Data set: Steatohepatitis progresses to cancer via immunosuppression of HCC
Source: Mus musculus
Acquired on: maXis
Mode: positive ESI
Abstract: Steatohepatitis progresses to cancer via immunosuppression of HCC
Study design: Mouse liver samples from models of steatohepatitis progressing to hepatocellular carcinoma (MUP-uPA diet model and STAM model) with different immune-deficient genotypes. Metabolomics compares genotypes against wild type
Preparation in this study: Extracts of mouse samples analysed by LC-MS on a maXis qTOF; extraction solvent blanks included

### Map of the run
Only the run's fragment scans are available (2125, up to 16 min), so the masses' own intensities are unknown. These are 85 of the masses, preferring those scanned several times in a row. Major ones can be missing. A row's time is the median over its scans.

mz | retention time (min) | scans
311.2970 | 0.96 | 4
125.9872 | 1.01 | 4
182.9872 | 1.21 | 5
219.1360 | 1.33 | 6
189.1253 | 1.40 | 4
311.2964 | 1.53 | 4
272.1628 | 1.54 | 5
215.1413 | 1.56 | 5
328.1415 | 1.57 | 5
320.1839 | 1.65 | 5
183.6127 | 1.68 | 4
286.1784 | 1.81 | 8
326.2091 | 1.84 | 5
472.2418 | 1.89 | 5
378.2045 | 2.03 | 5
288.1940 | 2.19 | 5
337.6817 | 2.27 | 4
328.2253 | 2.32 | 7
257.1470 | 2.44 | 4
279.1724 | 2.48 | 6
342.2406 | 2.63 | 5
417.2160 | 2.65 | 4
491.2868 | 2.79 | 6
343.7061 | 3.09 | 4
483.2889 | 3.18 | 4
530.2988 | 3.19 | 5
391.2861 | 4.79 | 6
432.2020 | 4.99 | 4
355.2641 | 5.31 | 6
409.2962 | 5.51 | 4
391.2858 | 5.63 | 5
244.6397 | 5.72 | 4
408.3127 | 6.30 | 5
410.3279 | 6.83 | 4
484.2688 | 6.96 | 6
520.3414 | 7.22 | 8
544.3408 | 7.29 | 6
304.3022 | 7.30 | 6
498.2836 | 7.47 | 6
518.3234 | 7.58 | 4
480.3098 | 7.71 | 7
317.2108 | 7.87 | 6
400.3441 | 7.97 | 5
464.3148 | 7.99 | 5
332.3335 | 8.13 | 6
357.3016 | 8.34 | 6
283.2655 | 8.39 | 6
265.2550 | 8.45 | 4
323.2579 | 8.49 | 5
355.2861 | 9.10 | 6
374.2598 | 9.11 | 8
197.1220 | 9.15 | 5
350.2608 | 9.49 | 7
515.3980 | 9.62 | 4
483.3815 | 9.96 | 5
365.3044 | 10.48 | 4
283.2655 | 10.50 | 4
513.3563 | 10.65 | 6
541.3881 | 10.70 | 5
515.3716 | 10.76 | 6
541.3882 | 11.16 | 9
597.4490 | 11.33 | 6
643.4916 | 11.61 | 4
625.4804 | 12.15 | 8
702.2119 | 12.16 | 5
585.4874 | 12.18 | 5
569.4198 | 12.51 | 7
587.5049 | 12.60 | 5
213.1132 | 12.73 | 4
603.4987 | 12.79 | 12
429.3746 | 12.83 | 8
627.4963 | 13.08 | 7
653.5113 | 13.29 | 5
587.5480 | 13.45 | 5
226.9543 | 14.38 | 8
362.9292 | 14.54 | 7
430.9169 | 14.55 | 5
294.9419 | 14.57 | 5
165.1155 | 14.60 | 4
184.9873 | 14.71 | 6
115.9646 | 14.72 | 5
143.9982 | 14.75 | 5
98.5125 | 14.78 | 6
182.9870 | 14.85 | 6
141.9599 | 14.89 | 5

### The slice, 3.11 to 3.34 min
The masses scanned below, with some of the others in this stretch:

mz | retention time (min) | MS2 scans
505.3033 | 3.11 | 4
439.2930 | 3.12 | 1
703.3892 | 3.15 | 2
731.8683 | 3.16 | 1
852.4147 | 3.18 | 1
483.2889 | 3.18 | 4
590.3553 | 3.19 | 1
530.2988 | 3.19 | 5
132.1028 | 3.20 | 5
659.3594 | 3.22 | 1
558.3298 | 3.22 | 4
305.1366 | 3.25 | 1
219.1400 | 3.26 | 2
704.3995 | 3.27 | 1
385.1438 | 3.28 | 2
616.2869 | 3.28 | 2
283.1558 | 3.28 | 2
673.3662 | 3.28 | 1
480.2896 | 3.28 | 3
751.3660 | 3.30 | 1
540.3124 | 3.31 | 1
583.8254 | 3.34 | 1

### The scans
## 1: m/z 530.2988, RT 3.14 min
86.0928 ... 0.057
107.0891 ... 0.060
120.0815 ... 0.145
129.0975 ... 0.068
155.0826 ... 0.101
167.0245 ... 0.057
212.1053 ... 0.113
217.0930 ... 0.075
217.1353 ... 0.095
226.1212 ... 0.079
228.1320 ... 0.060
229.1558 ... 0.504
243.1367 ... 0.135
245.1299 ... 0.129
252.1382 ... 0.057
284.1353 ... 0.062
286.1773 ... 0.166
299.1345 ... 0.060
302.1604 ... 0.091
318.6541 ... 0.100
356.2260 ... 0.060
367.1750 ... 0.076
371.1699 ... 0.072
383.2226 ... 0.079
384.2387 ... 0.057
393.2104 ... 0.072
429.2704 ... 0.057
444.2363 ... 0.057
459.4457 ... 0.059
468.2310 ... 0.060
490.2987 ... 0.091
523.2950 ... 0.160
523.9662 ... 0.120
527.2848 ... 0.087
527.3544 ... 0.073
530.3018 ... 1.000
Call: Best ion formula, uncertain: C27H40N5O6+. This scan alone may not settle the call.
Peak assignments: m/z 120.0815 C8H10N+; m/z 155.0826 C7H11N2O2+; m/z 212.1053 C9H14N3O3+; m/z 217.0930 C7H13N4O4+; m/z 217.1353 C13H17N2O+; m/z 226.1212 C10H16N3O3+; m/z 228.1320 C5H18N5O5+; m/z 229.1558 C11H21N2O3+; m/z 245.1299 C14H17N2O2+; m/z 284.1353 C11H18N5O4+; m/z 299.1345 C12H19N4O5+; m/z 356.2260 C22H30NO3+; m/z 468.2310 C24H30N5O5+; m/z 490.2987 C26H40N3O6+; m/z 530.3018 C27H40N5O6+ (precursor)

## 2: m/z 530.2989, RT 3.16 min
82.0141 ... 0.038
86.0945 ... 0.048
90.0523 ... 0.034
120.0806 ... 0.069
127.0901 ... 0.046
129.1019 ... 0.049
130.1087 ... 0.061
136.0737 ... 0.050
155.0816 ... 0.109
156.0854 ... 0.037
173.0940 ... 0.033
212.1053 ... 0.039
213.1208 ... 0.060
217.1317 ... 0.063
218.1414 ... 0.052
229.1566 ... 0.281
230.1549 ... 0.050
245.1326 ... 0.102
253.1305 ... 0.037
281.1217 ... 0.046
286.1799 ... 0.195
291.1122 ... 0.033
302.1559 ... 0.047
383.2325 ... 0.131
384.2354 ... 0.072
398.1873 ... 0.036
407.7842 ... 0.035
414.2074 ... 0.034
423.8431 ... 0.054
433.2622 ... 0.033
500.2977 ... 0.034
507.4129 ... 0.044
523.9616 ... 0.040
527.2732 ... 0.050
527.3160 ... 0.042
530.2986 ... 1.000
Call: Likely formula C27H39N5O6 ([M+H]+, ion C27H40N5O6+). Class: Polypeptides. This scan alone may not settle the call.
Peak assignments: m/z 120.0806 C8H10N+; m/z 136.0737 C3H10N3O3+; m/z 155.0816 C7H11N2O2+; m/z 173.0940 C7H13N2O3+; m/z 212.1053 C9H14N3O3+; m/z 213.1208 C5H17N4O5+; m/z 217.1317 C8H17N4O3+; m/z 229.1566 C11H21N2O3+; m/z 230.1549 C15H20NO+; m/z 253.1305 C11H17N4O3+; m/z 414.2074 C22H28N3O5+; m/z 530.2986 C27H40N5O6+ (precursor)
Structure candidates for C27H39N5O6 [M+H]+, most likely first: CC(NC(=O)C1CCCN1C(=O)C(N)Cc1ccccc1)C(=O)NC(C(=O)N1CCCC1C(=O)O)C(C)C (in silico), p=0.11; other, p=0.89

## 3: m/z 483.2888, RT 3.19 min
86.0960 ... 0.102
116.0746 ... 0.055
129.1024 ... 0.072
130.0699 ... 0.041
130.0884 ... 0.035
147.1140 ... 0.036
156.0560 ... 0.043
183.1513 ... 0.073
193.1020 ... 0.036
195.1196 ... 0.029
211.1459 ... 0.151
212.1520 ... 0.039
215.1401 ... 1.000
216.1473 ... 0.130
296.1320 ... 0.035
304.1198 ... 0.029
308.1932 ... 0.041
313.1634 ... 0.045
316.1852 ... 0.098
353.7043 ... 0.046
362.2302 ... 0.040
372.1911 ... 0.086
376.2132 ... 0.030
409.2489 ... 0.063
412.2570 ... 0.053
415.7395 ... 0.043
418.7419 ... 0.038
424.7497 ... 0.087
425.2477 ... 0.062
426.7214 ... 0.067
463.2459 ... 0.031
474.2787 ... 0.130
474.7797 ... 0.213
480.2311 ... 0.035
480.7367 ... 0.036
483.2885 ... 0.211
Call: Best ion formula, uncertain: C23H39N4O7+. This ion alone may not settle the call.
Peak assignments: m/z 86.0960 C5H12N+; m/z 129.1024 C6H13N2O+; m/z 156.0560 C9H6N3+; m/z 183.1513 C10H19N2O+; m/z 211.1459 C11H19N2O2+; m/z 215.1401 C10H19N2O3+; m/z 313.1634 C16H25O6+; m/z 316.1852 C14H26N3O5+; m/z 362.2302 C16H32N3O6+; m/z 409.2489 C20H33N4O5+; m/z 483.2885 C23H39N4O7+ (precursor)

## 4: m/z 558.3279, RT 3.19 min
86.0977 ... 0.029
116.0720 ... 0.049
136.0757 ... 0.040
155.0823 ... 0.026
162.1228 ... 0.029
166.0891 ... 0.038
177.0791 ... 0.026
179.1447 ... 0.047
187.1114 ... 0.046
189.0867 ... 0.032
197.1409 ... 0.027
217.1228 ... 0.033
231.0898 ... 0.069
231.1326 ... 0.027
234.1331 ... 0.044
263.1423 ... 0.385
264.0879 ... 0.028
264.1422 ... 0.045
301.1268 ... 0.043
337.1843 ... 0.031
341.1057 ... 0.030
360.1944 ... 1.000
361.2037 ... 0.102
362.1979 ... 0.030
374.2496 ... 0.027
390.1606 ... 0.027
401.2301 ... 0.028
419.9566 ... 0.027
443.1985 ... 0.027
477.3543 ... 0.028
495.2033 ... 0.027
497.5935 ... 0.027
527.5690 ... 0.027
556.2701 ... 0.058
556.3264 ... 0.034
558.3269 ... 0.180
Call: Tentatively CC(C)C(N)C(=O)NC(C(=O)N1CCCC1C(=O)N1CCCC1C(=O)NC(Cc1ccccc1)C(=O)O)C(C)C or a related isomer (C29H43N5O6, [M+H]+). Class: Polypeptides. This scan alone may not settle the call.
Peak assignments: m/z 116.0720 C5H10NO2+; m/z 179.1447 C12H19O+; m/z 234.1331 C10H20NO5+; m/z 264.1422 C18H18NO+; m/z 301.1268 C21H17O2+; m/z 361.2037 C21H29O5+; m/z 558.3269 C29H44N5O6+ (precursor)

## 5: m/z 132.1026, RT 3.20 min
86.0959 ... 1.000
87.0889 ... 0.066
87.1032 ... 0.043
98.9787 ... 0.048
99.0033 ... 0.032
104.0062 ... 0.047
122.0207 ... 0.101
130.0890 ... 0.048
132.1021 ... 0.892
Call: Tentatively Leucine, CC(C)CC(N)C(=O)O or a related isomer (C6H13NO2, [M+H]+). Class: Carboxylic acids and derivatives.
Peak assignments: m/z 86.0959 C5H12N+; m/z 132.1021 C6H14NO2+ (precursor)

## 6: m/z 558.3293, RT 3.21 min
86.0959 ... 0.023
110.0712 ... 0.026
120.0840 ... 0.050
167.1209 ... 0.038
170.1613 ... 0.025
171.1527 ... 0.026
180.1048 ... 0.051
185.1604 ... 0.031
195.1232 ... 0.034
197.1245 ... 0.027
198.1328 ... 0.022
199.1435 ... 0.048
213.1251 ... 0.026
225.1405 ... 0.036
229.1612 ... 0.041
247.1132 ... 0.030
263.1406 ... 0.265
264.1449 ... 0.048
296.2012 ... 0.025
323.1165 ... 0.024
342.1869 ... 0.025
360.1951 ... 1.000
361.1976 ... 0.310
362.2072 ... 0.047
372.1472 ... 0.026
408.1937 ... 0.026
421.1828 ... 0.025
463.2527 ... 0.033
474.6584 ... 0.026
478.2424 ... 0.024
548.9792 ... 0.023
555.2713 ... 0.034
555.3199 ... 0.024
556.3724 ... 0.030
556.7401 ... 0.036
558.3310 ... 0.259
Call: Best ion formula, uncertain: C29H44N5O6+.
Peak assignments: m/z 180.1048 C10H14NO2+; m/z 229.1612 C16H21O+; m/z 263.1406 C14H19N2O3+; m/z 360.1951 C19H26N3O4+; m/z 558.3310 C29H44N5O6+ (precursor)
Structure candidates for C29H43N5O6 [M+H]+, most likely first: CC(C)C(N)C(=O)NC(C(=O)N1CCCC1C(=O)N1CCCC1C(=O)NC(Cc1ccccc1)C(=O)O)C(C)C, p=0.14; CNC(C)C(=O)NC(C(=O)N1CC(NC(=O)CCC(=O)O)CC1C(=O)NC1CCCc2ccccc21)C(C)(C)C, p=0.03; other, p=0.83

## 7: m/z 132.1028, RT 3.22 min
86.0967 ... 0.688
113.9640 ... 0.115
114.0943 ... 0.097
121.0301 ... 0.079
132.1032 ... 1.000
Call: Tentatively Leucine, CC(C)CC(N)C(=O)O or a related isomer (C6H13NO2, [M+H]+). Class: Carboxylic acids and derivatives.
Peak assignments: m/z 86.0967 C5H12N+; m/z 132.1032 C6H14NO2+ (precursor)

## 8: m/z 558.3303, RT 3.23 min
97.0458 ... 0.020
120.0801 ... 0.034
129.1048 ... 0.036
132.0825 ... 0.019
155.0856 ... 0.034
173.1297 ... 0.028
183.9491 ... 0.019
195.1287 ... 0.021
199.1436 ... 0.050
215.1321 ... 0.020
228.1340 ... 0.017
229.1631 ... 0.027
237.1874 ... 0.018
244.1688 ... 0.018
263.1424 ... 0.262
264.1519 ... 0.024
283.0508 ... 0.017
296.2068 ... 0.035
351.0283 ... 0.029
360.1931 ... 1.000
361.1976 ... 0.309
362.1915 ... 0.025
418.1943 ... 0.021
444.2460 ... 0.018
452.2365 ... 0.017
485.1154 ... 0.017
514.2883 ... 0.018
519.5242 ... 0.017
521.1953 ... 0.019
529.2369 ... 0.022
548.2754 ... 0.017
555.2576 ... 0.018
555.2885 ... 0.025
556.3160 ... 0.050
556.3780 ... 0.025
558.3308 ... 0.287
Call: Tentatively CC(C)C(N)C(=O)NC(C(=O)N1CCCC1C(=O)N1CCCC1C(=O)NC(Cc1ccccc1)C(=O)O)C(C)C or a related isomer (C29H43N5O6, [M+H]+). Class: Polypeptides.

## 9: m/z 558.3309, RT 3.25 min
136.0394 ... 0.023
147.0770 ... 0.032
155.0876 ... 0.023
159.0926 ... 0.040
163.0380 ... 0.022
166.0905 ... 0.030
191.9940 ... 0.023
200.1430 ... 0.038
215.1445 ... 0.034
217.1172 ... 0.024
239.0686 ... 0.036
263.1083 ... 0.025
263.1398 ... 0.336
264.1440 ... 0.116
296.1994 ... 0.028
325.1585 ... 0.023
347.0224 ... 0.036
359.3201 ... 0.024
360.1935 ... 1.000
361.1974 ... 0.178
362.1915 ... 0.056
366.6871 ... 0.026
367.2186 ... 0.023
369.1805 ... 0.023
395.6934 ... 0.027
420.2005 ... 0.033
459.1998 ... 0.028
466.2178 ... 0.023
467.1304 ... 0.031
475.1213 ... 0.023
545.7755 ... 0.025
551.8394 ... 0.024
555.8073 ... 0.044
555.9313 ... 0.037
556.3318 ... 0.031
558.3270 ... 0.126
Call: Tentatively CC(C)C(N)C(=O)NC(C(=O)N1CCCC1C(=O)N1CCCC1C(=O)NC(Cc1ccccc1)C(=O)O)C(C)C or a related isomer (C29H43N5O6, [M+H]+). Class: Polypeptides. This scan alone may not settle the call.

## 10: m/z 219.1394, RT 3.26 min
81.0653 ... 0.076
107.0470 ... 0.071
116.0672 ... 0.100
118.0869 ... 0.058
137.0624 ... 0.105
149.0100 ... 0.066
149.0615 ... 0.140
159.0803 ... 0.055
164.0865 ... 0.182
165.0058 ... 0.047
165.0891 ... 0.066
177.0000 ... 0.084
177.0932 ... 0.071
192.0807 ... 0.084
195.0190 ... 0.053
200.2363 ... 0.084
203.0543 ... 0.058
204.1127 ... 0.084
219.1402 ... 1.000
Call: Composition C14H19O2+; not identified further. This scan alone may not settle the call.

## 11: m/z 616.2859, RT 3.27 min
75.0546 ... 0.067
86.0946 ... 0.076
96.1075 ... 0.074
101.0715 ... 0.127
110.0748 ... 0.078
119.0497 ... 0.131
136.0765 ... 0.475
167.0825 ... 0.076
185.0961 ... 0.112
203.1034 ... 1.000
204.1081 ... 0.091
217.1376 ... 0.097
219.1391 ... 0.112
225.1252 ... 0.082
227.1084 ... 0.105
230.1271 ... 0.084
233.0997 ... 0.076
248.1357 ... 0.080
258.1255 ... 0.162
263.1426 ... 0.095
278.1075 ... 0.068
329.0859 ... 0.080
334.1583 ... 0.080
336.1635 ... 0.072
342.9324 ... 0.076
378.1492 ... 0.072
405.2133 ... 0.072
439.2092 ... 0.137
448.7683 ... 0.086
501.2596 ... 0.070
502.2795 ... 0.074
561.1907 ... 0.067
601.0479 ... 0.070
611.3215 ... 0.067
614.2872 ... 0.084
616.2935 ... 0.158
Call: By mass alone: 101.0715 C4H9N2O+, 75.0546 C2H7N2O+.

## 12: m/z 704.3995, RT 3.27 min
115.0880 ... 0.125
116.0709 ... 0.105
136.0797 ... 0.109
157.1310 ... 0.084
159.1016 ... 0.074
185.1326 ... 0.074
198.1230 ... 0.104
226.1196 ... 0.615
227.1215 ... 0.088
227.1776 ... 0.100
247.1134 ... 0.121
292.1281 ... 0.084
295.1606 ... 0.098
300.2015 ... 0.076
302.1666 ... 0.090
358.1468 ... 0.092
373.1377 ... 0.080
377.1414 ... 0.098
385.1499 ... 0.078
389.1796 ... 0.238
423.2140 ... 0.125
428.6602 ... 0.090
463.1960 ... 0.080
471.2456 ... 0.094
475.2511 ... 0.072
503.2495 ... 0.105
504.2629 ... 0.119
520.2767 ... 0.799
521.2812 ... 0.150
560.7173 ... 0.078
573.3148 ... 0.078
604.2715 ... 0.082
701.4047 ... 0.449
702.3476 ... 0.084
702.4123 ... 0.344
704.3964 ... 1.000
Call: By mass alone: 116.0709 C5H10NO2+, 115.0880 C5H11N2O+.

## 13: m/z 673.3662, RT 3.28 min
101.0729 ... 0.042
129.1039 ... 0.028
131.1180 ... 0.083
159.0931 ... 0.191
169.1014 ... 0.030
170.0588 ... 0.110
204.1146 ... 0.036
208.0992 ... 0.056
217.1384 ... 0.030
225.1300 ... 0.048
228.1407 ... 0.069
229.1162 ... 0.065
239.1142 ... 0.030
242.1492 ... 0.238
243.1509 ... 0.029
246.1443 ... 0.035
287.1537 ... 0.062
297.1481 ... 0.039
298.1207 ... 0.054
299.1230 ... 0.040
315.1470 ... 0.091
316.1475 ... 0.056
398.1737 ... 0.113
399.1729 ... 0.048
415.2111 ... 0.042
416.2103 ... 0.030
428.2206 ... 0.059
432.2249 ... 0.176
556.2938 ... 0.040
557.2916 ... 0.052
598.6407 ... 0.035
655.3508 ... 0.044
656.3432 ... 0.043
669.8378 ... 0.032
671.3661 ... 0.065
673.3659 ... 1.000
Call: Precursor loses NH3 to 656.3432. By mass alone: 101.0729 C4H9N2O+. Ranked ion formulas (unconfirmed): C41H50N2NaO5+, score 0.31.

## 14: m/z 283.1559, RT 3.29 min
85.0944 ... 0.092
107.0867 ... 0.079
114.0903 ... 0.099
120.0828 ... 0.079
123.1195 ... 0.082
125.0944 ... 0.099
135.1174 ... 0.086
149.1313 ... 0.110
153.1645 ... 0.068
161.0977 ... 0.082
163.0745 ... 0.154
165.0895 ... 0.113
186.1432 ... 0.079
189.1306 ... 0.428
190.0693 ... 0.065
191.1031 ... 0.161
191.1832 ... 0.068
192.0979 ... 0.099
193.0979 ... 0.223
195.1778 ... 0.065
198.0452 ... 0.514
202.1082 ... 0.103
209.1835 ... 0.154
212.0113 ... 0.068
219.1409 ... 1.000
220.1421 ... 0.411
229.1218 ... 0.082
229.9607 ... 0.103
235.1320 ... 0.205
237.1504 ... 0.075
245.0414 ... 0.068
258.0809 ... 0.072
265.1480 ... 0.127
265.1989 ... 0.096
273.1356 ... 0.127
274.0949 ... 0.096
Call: Composition C15H23O5+; not identified further.

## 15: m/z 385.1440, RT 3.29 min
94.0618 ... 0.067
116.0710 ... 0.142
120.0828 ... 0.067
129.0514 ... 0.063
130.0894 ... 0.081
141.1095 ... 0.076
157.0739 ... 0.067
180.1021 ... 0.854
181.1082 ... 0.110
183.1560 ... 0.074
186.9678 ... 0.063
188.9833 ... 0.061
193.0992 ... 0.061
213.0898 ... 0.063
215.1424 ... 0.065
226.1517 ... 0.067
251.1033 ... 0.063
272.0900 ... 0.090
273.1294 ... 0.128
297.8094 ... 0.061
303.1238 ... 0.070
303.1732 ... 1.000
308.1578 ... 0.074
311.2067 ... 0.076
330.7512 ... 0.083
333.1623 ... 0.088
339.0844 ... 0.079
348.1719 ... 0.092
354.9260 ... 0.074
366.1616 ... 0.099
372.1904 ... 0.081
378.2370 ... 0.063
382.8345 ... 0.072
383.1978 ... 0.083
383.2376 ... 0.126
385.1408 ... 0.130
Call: Best ion formula, uncertain: C17H25N2O6S+. This scan alone may not settle the call.
Peak assignments: m/z 116.0710 C5H10NO2+; m/z 120.0828 C8H10N+; m/z 180.1021 C10H14NO2+; m/z 193.0992 C10H13N2O2+; m/z 251.1033 C12H15N2O4+; m/z 273.1294 C12H21N2O3S+; m/z 303.1238 C17H19O5+; m/z 303.1732 C17H23N2O3+; m/z 385.1408 C17H25N2O6S+ (precursor)

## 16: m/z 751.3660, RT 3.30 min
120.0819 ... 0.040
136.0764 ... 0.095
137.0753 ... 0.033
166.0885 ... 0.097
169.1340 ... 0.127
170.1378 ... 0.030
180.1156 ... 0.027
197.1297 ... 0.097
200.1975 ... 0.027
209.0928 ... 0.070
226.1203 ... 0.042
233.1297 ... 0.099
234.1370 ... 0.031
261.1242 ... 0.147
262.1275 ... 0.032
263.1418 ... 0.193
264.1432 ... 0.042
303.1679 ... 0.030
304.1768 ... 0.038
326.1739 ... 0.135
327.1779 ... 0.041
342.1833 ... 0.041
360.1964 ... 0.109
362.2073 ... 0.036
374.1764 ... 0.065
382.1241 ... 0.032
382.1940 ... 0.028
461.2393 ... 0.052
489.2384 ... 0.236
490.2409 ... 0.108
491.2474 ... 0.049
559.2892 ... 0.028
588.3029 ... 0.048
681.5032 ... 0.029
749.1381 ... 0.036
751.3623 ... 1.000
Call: Tentatively CC(C)C(NC(=O)C1CCCN1C(=O)C(N)Cc1ccc(O)cc1)C(=O)NC(CCC(=O)O)C(=O)N1CCCC1C(=O)NC(Cc1ccccc1)C(=O)O or a related isomer (C38H50N6O10, [M+H]+).
Peak assignments: m/z 120.0819 C8H10N+; m/z 136.0764 C8H10NO+; m/z 166.0885 C9H12NO2+; m/z 169.1340 C9H17N2O+; m/z 197.1297 C10H17N2O2+; m/z 209.0928 C10H13N2O3+; m/z 226.1203 C10H16N3O3+; m/z 233.1297 C13H17N2O2+; m/z 261.1242 C14H17N2O3+; m/z 303.1679 C12H23N4O5+; m/z 751.3623 C38H51N6O10+ (precursor)

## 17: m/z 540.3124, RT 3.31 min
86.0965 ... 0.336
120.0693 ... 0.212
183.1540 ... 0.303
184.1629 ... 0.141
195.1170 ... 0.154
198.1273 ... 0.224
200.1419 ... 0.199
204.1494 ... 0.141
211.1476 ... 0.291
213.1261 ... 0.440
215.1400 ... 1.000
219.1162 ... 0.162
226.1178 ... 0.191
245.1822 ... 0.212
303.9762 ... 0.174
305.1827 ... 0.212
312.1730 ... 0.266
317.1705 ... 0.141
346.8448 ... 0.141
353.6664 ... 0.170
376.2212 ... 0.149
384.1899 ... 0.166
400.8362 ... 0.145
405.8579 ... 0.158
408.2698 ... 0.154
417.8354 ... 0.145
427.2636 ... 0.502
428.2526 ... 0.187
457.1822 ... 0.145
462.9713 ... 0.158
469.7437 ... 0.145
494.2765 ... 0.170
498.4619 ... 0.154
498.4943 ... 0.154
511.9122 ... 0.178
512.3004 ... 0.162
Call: Precursor loses C5H8O4 to 408.2698. By mass alone: 86.0965 C5H12N+.

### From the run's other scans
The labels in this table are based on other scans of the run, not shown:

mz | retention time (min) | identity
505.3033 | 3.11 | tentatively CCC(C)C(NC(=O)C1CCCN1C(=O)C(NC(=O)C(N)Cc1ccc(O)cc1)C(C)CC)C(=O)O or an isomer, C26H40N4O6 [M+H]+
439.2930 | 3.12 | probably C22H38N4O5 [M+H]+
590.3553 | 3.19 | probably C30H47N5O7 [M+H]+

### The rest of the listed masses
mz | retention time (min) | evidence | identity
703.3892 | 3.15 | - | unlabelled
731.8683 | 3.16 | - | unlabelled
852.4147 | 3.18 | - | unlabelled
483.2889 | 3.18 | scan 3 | tentatively C23H39N4O7+
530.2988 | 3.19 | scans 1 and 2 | probably C27H39N5O6 [M+H]+
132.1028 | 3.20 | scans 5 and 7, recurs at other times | tentatively Leucine or an isomer, C6H13NO2 [M+H]+ (perhaps background, or a peak's tail)
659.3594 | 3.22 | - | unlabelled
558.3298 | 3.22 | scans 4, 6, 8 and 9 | tentatively CC(C)C(N)C(=O)NC(C(=O)N1CCCC1C(=O)N1CCCC1C(=O)NC(Cc1ccccc1)C(=O)O)C(C)C or an isomer, C29H43N5O6 [M+H]+
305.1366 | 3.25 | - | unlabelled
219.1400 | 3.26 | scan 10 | probably C14H19O2+
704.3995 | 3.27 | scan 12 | unlabelled
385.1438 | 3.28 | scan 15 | tentatively C17H25N2O6S+
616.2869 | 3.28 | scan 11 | unlabelled
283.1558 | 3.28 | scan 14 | probably C15H23O5+
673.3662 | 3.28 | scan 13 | unlabelled
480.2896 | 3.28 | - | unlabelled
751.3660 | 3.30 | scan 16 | tentatively CC(C)C(NC(=O)C1CCCN1C(=O)C(N)Cc1ccc(O)cc1)C(=O)NC(CCC(=O)O)C(=O)N1CCCC1C(=O)NC(Cc1ccccc1)C(=O)O or an isomer, C38H50N6O10 [M+H]+
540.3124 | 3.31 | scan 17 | unlabelled
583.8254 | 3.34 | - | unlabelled